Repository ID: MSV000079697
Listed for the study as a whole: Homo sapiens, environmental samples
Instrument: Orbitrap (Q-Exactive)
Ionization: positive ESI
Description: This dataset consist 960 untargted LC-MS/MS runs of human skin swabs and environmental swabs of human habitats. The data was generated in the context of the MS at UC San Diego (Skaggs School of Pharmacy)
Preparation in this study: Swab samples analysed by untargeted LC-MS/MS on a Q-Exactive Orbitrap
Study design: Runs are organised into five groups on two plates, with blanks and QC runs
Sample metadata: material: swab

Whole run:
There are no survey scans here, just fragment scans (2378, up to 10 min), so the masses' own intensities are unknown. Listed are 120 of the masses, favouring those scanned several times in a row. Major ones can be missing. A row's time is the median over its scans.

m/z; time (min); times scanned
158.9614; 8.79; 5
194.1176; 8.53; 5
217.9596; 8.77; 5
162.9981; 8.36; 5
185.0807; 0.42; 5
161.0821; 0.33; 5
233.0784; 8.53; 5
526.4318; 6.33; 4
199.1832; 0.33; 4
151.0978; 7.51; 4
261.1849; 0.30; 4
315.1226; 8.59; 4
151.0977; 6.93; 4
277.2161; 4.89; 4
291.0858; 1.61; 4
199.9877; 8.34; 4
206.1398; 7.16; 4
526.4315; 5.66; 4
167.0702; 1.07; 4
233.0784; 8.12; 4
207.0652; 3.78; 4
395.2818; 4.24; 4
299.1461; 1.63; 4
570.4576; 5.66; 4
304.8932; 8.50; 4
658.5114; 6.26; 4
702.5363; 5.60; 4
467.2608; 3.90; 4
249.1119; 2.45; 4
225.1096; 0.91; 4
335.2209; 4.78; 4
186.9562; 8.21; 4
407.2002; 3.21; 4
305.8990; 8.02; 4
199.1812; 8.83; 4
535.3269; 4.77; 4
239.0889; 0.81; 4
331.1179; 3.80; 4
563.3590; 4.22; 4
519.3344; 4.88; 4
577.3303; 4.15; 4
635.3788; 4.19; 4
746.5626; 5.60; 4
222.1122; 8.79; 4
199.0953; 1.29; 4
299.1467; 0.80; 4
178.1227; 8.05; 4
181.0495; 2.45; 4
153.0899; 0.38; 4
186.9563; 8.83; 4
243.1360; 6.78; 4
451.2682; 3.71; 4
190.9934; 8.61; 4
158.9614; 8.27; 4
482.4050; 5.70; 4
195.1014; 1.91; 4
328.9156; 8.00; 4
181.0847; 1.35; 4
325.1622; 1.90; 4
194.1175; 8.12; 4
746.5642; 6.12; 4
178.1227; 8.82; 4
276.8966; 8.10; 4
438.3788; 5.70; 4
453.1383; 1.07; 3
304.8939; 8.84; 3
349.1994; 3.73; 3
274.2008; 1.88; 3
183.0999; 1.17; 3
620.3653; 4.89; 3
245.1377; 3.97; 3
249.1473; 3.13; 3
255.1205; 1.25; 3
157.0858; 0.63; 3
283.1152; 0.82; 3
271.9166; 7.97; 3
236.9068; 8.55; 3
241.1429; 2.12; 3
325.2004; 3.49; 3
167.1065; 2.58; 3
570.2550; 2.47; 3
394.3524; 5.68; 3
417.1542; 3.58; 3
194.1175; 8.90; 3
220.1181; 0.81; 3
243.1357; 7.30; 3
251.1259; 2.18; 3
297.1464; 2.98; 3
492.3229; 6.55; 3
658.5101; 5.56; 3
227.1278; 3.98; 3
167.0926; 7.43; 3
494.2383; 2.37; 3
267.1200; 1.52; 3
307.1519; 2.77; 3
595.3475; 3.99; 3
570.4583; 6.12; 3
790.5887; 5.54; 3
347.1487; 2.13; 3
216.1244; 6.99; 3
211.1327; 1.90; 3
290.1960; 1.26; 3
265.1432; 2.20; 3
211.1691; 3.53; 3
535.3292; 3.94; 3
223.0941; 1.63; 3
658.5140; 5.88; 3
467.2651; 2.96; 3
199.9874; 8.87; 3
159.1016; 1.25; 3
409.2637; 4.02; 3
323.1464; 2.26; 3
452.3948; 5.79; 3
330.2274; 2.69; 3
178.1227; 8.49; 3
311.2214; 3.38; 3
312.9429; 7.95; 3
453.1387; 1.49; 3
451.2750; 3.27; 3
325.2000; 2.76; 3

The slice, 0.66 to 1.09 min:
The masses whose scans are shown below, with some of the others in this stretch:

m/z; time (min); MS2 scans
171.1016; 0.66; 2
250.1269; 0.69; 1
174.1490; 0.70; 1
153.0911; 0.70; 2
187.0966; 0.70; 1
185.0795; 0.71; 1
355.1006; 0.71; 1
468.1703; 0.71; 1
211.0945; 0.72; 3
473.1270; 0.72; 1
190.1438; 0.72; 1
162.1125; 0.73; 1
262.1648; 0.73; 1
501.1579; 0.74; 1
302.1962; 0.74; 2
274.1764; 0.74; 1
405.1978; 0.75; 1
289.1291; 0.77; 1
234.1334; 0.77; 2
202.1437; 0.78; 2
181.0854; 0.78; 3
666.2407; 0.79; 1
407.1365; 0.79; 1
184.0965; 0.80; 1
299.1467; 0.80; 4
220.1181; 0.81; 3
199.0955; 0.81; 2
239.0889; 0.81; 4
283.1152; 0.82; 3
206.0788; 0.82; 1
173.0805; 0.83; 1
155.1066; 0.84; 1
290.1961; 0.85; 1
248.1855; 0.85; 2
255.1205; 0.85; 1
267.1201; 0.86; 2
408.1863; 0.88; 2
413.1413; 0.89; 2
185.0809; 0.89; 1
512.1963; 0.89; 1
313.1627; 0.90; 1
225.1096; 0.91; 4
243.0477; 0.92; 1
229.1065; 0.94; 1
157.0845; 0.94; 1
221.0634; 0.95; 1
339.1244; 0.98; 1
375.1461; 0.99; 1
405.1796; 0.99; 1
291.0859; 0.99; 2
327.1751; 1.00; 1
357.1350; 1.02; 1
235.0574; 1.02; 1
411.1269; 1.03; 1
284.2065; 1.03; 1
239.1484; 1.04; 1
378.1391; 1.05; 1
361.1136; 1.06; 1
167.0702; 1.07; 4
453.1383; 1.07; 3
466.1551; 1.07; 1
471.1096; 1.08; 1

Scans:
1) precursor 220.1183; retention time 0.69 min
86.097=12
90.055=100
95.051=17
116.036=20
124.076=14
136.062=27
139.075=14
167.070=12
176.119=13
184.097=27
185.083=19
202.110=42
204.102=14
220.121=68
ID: Losses from the precursor: 2 H2O to 184.097. By mass alone: 90.055 C3H8NO2+, 86.097 C5H12N+. No confident formula. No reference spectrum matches.

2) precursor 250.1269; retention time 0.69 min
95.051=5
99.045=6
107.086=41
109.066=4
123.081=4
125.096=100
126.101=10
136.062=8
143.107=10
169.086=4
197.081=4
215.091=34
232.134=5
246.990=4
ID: Losses from the precursor: H2O + NH3 to 215.091. By mass alone: 107.086 C8H11+. Tentative formulas, best first: C10H20NO6+, score 0.18. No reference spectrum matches.

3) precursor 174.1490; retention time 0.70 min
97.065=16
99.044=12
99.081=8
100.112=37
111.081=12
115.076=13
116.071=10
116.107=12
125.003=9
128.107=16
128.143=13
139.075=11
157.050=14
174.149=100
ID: C9H20NO2+; most likely C9H19NO2 as [M+H]+. No structure assigned. Estimated probability 0.77.
Peak assignments: 174.149 C9H20NO2+ precursor; 128.143 C8H18N+ (CH2O2 lost); 128.107 C7H14NO+ (C2H6O lost); 116.107 C6H14NO+ (C3H6O lost); 116.071 C5H10NO2+ (C4H10 lost); 115.076 C6H11O2+ (C3H9N lost); 111.081 C7H11O+; 100.112 C6H14N+ (C3H6O2 lost); 99.081 C6H11O+ (C3H9NO lost); 97.065 C6H9O+

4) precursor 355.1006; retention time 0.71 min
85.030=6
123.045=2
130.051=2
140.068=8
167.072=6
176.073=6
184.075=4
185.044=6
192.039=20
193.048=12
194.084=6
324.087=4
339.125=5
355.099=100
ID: Best ion formula, uncertain: C14H20NaO9+.

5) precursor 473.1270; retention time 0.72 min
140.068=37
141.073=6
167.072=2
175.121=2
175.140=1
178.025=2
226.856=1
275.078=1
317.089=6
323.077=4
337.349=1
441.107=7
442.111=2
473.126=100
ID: The ion is C18H26NaO13+. Another ion of the same compound would help confirm this.

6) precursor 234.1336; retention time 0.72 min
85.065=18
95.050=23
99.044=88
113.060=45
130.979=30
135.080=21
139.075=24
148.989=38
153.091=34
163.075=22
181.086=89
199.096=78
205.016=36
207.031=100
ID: C10H20NO5+; most likely C10H16O5 as [M+NH4]+. No structure assigned. Estimated probability 0.94.
Peak assignments: 199.096 C10H15O4+ (H2O + NH3 lost); 181.086 C10H13O3+ (2 H2O + NH3 lost); 163.075 C10H11O2+; 139.075 C8H11O2+; 113.060 C6H9O2+ (C4H11NO3 lost); 99.044 C5H7O2+ (C5H13NO3 lost); 95.050 C6H7O+; 85.065 C5H9O+ (C5H11NO4 lost)

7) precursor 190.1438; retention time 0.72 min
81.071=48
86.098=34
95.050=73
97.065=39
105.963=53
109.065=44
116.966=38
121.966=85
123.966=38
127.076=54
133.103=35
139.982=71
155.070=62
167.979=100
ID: Best ion formula, uncertain: C9H20NO3+. Much of the strong signal is not assigned to this ion.

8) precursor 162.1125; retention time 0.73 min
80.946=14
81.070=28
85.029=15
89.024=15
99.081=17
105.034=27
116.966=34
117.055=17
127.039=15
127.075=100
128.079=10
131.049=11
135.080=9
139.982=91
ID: C7H16NO3+; most likely C7H12O3 as [M+NH4]+. No structure assigned. Much of the strong signal is not assigned to this ion.

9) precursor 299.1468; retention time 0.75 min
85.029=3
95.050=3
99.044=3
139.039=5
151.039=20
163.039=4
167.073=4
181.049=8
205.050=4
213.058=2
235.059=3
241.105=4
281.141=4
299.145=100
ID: C13H24NaO6+; most likely C13H24O6 as [M+Na]+. No structure assigned. This scan alone may not settle the call. Estimated probability 0.72.
Peak assignments: 299.145 C13H24NaO6+ precursor; 241.105 C10H18NaO5+ (C3H6O lost); 151.039 C8H7O3+; 139.039 C7H7O3+; 99.044 C5H7O2+; 95.050 C6H7O+; 85.029 C4H5O2+

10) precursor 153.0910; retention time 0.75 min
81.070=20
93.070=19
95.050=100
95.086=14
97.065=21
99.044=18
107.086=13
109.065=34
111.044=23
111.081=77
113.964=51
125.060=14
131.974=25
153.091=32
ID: C9H13O2+; most likely C9H12O2 as [M+H]+. No structure assigned. Estimated probability 0.70.
Peak assignments: 125.060 C7H9O2+ (C2H4 lost); 111.081 C7H11O+ (C2H2O lost); 111.044 C6H7O2+ (C3H6 lost); 109.065 C7H9O+ (C2H4O lost); 107.086 C8H11+ (CH2O2 lost); 99.044 C5H7O2+ (C4H6 lost); 97.065 C6H9O+ (C3H4O lost); 95.086 C7H11+ (C2H2O2 lost); 95.050 C6H7O+ (C3H6O lost); 93.070 C7H9+ (C2H4O2 lost); 81.070 C6H9+ (C3H4O2 lost)

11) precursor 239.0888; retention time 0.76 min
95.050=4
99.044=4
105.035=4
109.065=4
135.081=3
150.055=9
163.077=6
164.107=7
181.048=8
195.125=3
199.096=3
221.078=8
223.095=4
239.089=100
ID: Appears at about the same time as scan 6, and together they fit one molecule, C10H16O5, as [M+NH4]+ there and [M+Na]+ here. The ion is then C10H16NaO5+.

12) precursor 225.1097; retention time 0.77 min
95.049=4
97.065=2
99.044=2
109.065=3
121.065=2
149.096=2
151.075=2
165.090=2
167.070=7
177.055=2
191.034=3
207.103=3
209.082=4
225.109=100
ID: C10H18NaO4+; most likely C10H18O4 as [M+Na]+. No structure assigned.

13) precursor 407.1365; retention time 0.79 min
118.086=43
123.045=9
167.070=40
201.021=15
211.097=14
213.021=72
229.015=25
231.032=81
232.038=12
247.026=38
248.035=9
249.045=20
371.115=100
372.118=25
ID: Losses from the precursor: 2 H2O to 371.115. By mass alone: 118.086 C5H12NO2+. Tentative formulas, best first: C20H24ClN2O5+, score 0.09. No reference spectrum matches.

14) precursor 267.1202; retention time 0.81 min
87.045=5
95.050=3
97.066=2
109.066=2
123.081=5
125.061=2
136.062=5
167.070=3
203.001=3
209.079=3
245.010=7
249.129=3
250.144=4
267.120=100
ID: By mass alone: 95.050 C6H7O+, 87.045 C4H7O2+. No confident formula. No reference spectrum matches.

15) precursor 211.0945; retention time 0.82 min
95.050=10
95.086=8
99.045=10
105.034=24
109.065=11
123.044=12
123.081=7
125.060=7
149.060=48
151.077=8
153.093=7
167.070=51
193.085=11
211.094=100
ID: Losses from the precursor: H2O to 193.085. By mass alone: 95.086 C7H11+. No confident formula. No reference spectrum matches.

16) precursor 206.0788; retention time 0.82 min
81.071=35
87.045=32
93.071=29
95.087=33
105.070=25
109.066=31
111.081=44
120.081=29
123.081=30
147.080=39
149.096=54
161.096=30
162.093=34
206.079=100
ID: The ion is C9H13NNaO3+. Another ion of the same compound would help confirm this.

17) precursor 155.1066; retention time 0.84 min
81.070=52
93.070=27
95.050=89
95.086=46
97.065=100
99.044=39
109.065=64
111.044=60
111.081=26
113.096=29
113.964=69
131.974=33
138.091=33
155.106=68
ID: C9H15O2+; most likely C9H14O2 as [M+H]+. No structure assigned. Estimated probability 0.83.
Peak assignments: 155.106 C9H15O2+ precursor; 113.096 C7H13O+ (C2H2O lost); 111.081 C7H11O+ (C2H4O lost); 111.044 C6H7O2+ (C3H8 lost); 109.065 C7H9O+ (C2H6O lost); 99.044 C5H7O2+ (C4H8 lost); 97.065 C6H9O+ (C3H6O lost); 95.086 C7H11+ (C2H4O2 lost); 95.050 C6H7O+ (C3H8O lost); 93.070 C7H9+ (C2H6O2 lost); 81.070 C6H9+ (C3H6O2 lost)

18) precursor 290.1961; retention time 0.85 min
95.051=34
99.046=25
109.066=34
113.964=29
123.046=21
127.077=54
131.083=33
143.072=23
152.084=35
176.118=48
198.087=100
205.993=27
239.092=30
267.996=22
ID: Best ion formula, uncertain: C14H28NO5+. Much of the strong signal is not assigned to this ion.

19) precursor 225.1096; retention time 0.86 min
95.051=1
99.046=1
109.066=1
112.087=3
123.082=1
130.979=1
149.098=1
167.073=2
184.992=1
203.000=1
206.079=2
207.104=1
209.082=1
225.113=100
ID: No confident formula. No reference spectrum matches.

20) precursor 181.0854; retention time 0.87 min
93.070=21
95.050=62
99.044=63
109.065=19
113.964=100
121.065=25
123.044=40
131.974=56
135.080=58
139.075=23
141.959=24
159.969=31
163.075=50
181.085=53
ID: Comes out with scan 6, and the two masses fit one molecule, C10H16O5, as [M+NH4]+ there and [M+H-2H2O]+ here. So this ion is probably C10H13O3+.
Peak assignments: 181.085 C10H13O3+ precursor; 163.075 C10H11O2+ (H2O lost); 139.075 C8H11O2+ (C2H2O lost); 123.044 C7H7O2+ (C3H6O lost); 121.065 C8H9O+ (C2H4O2 lost); 109.065 C7H9O+ (C3H4O2 lost); 99.044 C5H7O2+ (C5H6O lost); 95.050 C6H7O+ (C4H6O2 lost); 93.070 C7H9+ (C3H4O3 lost)

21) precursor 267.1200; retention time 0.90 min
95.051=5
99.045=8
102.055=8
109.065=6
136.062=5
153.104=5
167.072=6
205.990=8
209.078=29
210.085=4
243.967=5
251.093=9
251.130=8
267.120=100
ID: C12H20NaO5+; most likely C12H20O5 as [M+Na]+. No structure assigned.

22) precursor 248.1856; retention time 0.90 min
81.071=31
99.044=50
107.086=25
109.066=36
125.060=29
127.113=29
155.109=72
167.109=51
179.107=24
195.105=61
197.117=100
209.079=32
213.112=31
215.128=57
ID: C12H26NO4+; most likely C12H22O4 as [M+NH4]+. No structure assigned. Much of the strong signal is not assigned to this ion.

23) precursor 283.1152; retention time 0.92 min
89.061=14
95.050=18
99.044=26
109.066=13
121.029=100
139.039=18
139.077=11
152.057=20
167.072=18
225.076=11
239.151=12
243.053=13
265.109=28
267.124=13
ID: By mass alone: 99.044 C5H7O2+, 95.050 C6H7O+. No confident formula. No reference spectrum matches.

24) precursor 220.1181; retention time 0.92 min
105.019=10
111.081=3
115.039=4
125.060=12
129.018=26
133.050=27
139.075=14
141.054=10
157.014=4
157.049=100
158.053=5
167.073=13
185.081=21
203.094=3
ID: C9H18NO5+; most likely C9H14O5 as [M+NH4]+. No structure assigned. This scan alone may not settle the call. Estimated probability 0.91.
Peak assignments: 185.081 C9H13O4+ (H2O + NH3 lost); 157.049 C7H9O4+; 141.054 C7H9O3+; 139.075 C8H11O2+; 133.050 C5H9O4+ (C4H9NO lost); 125.060 C7H9O2+; 115.039 C5H7O3+ (C4H11NO2 lost); 105.019 C3H5O4+ (C6H13NO lost)

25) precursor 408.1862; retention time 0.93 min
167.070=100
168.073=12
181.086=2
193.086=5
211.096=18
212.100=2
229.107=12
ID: [M+NH4]+ of C17H26O10; a weak lead is COc1cc(CC(O)CO)cc(OC)c1OC1OC(CO)C(O)C(O)C1O or something close to it. Estimated probability 0.53.
Peak assignments: 229.107 C11H17O5+ (C6H13NO5 lost); 211.096 C11H15O4+ (C6H15NO6 lost); 193.086 C11H13O3+; 167.070 C9H11O3+

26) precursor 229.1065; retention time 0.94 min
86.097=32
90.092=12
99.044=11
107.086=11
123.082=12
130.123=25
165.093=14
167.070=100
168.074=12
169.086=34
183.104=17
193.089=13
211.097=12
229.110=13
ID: Losses from the precursor: H2O to 211.097, C2H4O2 to 169.086. By mass alone: 107.086 C8H11+, 99.044 C5H7O2+, 90.092 C4H12NO+, 86.097 C5H12N+. No confident formula. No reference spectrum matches.

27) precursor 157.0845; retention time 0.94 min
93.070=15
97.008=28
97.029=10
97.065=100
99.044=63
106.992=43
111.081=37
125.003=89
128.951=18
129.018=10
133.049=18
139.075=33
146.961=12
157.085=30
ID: Losses from the precursor: H2O to 139.075. By mass alone: 111.081 C7H11O+, 99.044 C5H7O2+, 97.065 C6H9O+, 97.029 C5H5O2+, 93.070 C7H9+. No confident formula. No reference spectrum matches.

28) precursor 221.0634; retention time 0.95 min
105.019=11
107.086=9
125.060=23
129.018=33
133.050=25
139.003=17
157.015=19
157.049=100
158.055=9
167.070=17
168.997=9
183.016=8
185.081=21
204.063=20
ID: By mass alone: 107.086 C8H11+. No confident formula. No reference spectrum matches.

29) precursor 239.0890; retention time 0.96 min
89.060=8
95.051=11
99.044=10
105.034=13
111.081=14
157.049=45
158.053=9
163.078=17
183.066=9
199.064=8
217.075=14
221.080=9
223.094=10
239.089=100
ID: This mass peaks at the same time as that of scan 6, and the two masses fit one molecule, C10H16O5, as [M+NH4]+ there and [M+Na]+ here. That would make the ion C10H16NaO5+.

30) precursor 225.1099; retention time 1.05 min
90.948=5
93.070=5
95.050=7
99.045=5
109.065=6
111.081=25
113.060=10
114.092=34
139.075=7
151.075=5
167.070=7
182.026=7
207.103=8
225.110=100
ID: Best ion formula, uncertain: C10H18NaO4+. Estimated probability 0.85.
Ranked candidates for C10H18O4 [M+Na]+: Sebacic acid, O=C(O)CCCCCCCCC(=O)O 0.12; none of these 0.88
Peak assignments: 225.110 C10H18NaO4+ precursor; 151.075 C9H11O2+; 139.075 C8H11O2+; 113.060 C6H9O2+ (C4H9NaO2 lost); 111.081 C7H11O+ (C3H7NaO3 lost); 109.065 C7H9O+; 95.050 C6H7O+; 93.070 C7H9+

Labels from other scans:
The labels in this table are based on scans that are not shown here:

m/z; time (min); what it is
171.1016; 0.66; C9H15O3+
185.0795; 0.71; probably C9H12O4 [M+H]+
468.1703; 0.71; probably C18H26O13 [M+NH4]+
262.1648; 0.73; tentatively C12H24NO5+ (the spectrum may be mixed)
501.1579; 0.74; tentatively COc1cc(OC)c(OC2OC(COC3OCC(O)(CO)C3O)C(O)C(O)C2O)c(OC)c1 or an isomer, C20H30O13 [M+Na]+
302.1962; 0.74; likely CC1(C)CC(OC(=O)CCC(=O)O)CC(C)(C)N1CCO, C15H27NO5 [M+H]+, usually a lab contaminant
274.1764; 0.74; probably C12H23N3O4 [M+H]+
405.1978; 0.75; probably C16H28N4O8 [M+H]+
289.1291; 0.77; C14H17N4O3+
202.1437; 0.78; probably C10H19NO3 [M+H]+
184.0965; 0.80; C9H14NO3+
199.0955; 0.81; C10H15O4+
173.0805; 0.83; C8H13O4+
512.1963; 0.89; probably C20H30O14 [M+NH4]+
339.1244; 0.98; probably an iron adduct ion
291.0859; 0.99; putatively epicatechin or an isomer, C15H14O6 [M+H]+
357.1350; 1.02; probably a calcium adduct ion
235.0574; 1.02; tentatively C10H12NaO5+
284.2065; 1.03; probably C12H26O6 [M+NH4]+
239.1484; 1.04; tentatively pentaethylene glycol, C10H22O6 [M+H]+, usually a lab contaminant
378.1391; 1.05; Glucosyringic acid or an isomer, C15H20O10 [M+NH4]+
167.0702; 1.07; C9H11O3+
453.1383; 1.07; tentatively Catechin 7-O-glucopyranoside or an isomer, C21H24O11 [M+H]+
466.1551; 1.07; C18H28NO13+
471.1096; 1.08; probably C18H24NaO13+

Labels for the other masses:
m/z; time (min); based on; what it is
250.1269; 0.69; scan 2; unknown
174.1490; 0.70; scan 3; probably C9H19NO2 [M+H]+
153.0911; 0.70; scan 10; probably C9H12O2 [M+H]+
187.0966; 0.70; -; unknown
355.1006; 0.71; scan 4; tentatively C14H20NaO9+
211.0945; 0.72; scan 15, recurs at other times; unknown (perhaps background, or a peak's tail)
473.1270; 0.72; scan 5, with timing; probably [M+Na]+ of the molecule that gives 468.1703 (C18H26O13)
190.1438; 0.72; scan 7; tentatively C9H20NO3+ (the spectrum may be mixed)
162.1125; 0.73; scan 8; probably C7H12O3 [M+NH4]+ (the spectrum may be mixed)
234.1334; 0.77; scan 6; probably C10H16O5 [M+NH4]+
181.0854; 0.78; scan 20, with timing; probably [M+H-2H2O]+ of the molecule that gives 234.1334 (C10H16O5)
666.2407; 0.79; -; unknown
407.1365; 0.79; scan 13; unknown
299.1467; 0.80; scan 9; probably C13H24O6 [M+Na]+
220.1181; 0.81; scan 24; probably C9H14O5 [M+NH4]+
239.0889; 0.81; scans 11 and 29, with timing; probably [M+Na]+ of the molecule that gives 234.1334 (C10H16O5)
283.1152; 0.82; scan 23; unknown
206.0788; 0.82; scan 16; probably C9H13NNaO3+
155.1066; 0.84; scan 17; probably C9H14O2 [M+H]+
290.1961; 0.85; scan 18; tentatively C14H28NO5+ (the spectrum may be mixed)
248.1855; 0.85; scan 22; probably C12H22O4 [M+NH4]+ (the spectrum may be mixed)
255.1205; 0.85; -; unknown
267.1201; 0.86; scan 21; probably C12H20O5 [M+Na]+
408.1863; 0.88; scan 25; tentatively COc1cc(CC(O)CO)cc(OC)c1OC1OC(CO)C(O)C(O)C1O or an isomer, C17H26O10 [M+NH4]+
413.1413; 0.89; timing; probably [M+Na]+ of the molecule that gives 408.1863 (tentatively COc1cc(CC(O)CO)cc(OC)c1OC1OC(CO)C(O)C(O)C1O or an isomer)
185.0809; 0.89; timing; probably [M+H-H2O]+ of the molecule that gives 220.1181 (C9H14O5)
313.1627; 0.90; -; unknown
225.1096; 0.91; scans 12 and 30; probably C10H18O4 [M+Na]+
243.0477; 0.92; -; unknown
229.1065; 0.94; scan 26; unknown
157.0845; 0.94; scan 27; unknown
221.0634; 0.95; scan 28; unknown
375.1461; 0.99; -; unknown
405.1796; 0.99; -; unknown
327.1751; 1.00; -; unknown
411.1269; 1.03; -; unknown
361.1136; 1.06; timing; probably [M+H]+ of the molecule that gives 378.1391 (Glucosyringic acid or an isomer)

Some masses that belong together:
- At 0.71 min, 2 masses probably come from one molecule, C18H26O13: 468.1703 [M+NH4]+ and 473.1270 [M+Na]+.
- At 0.77 min, 3 masses probably come from one molecule, C10H16O5: 234.1334 [M+NH4]+, 239.0889 [M+Na]+ and 181.0854 [M+H-2H2O]+.
- At 0.81 min, 2 masses probably come from one molecule, C9H14O5: 220.1181 [M+NH4]+ and 185.0809 [M+H-H2O]+.
- At 0.88 min, 2 masses probably come from one molecule, tentatively COc1cc(CC(O)CO)cc(OC)c1OC1OC(CO)C(O)C(O)C1O or an isomer (C17H26O10): 408.1863 [M+NH4]+ and 413.1413 [M+Na]+.
- At 1.05 min, 2 masses probably come from one molecule, Glucosyringic acid or an isomer (C15H20O10): 378.1391 [M+NH4]+ and 361.1136 [M+H]+.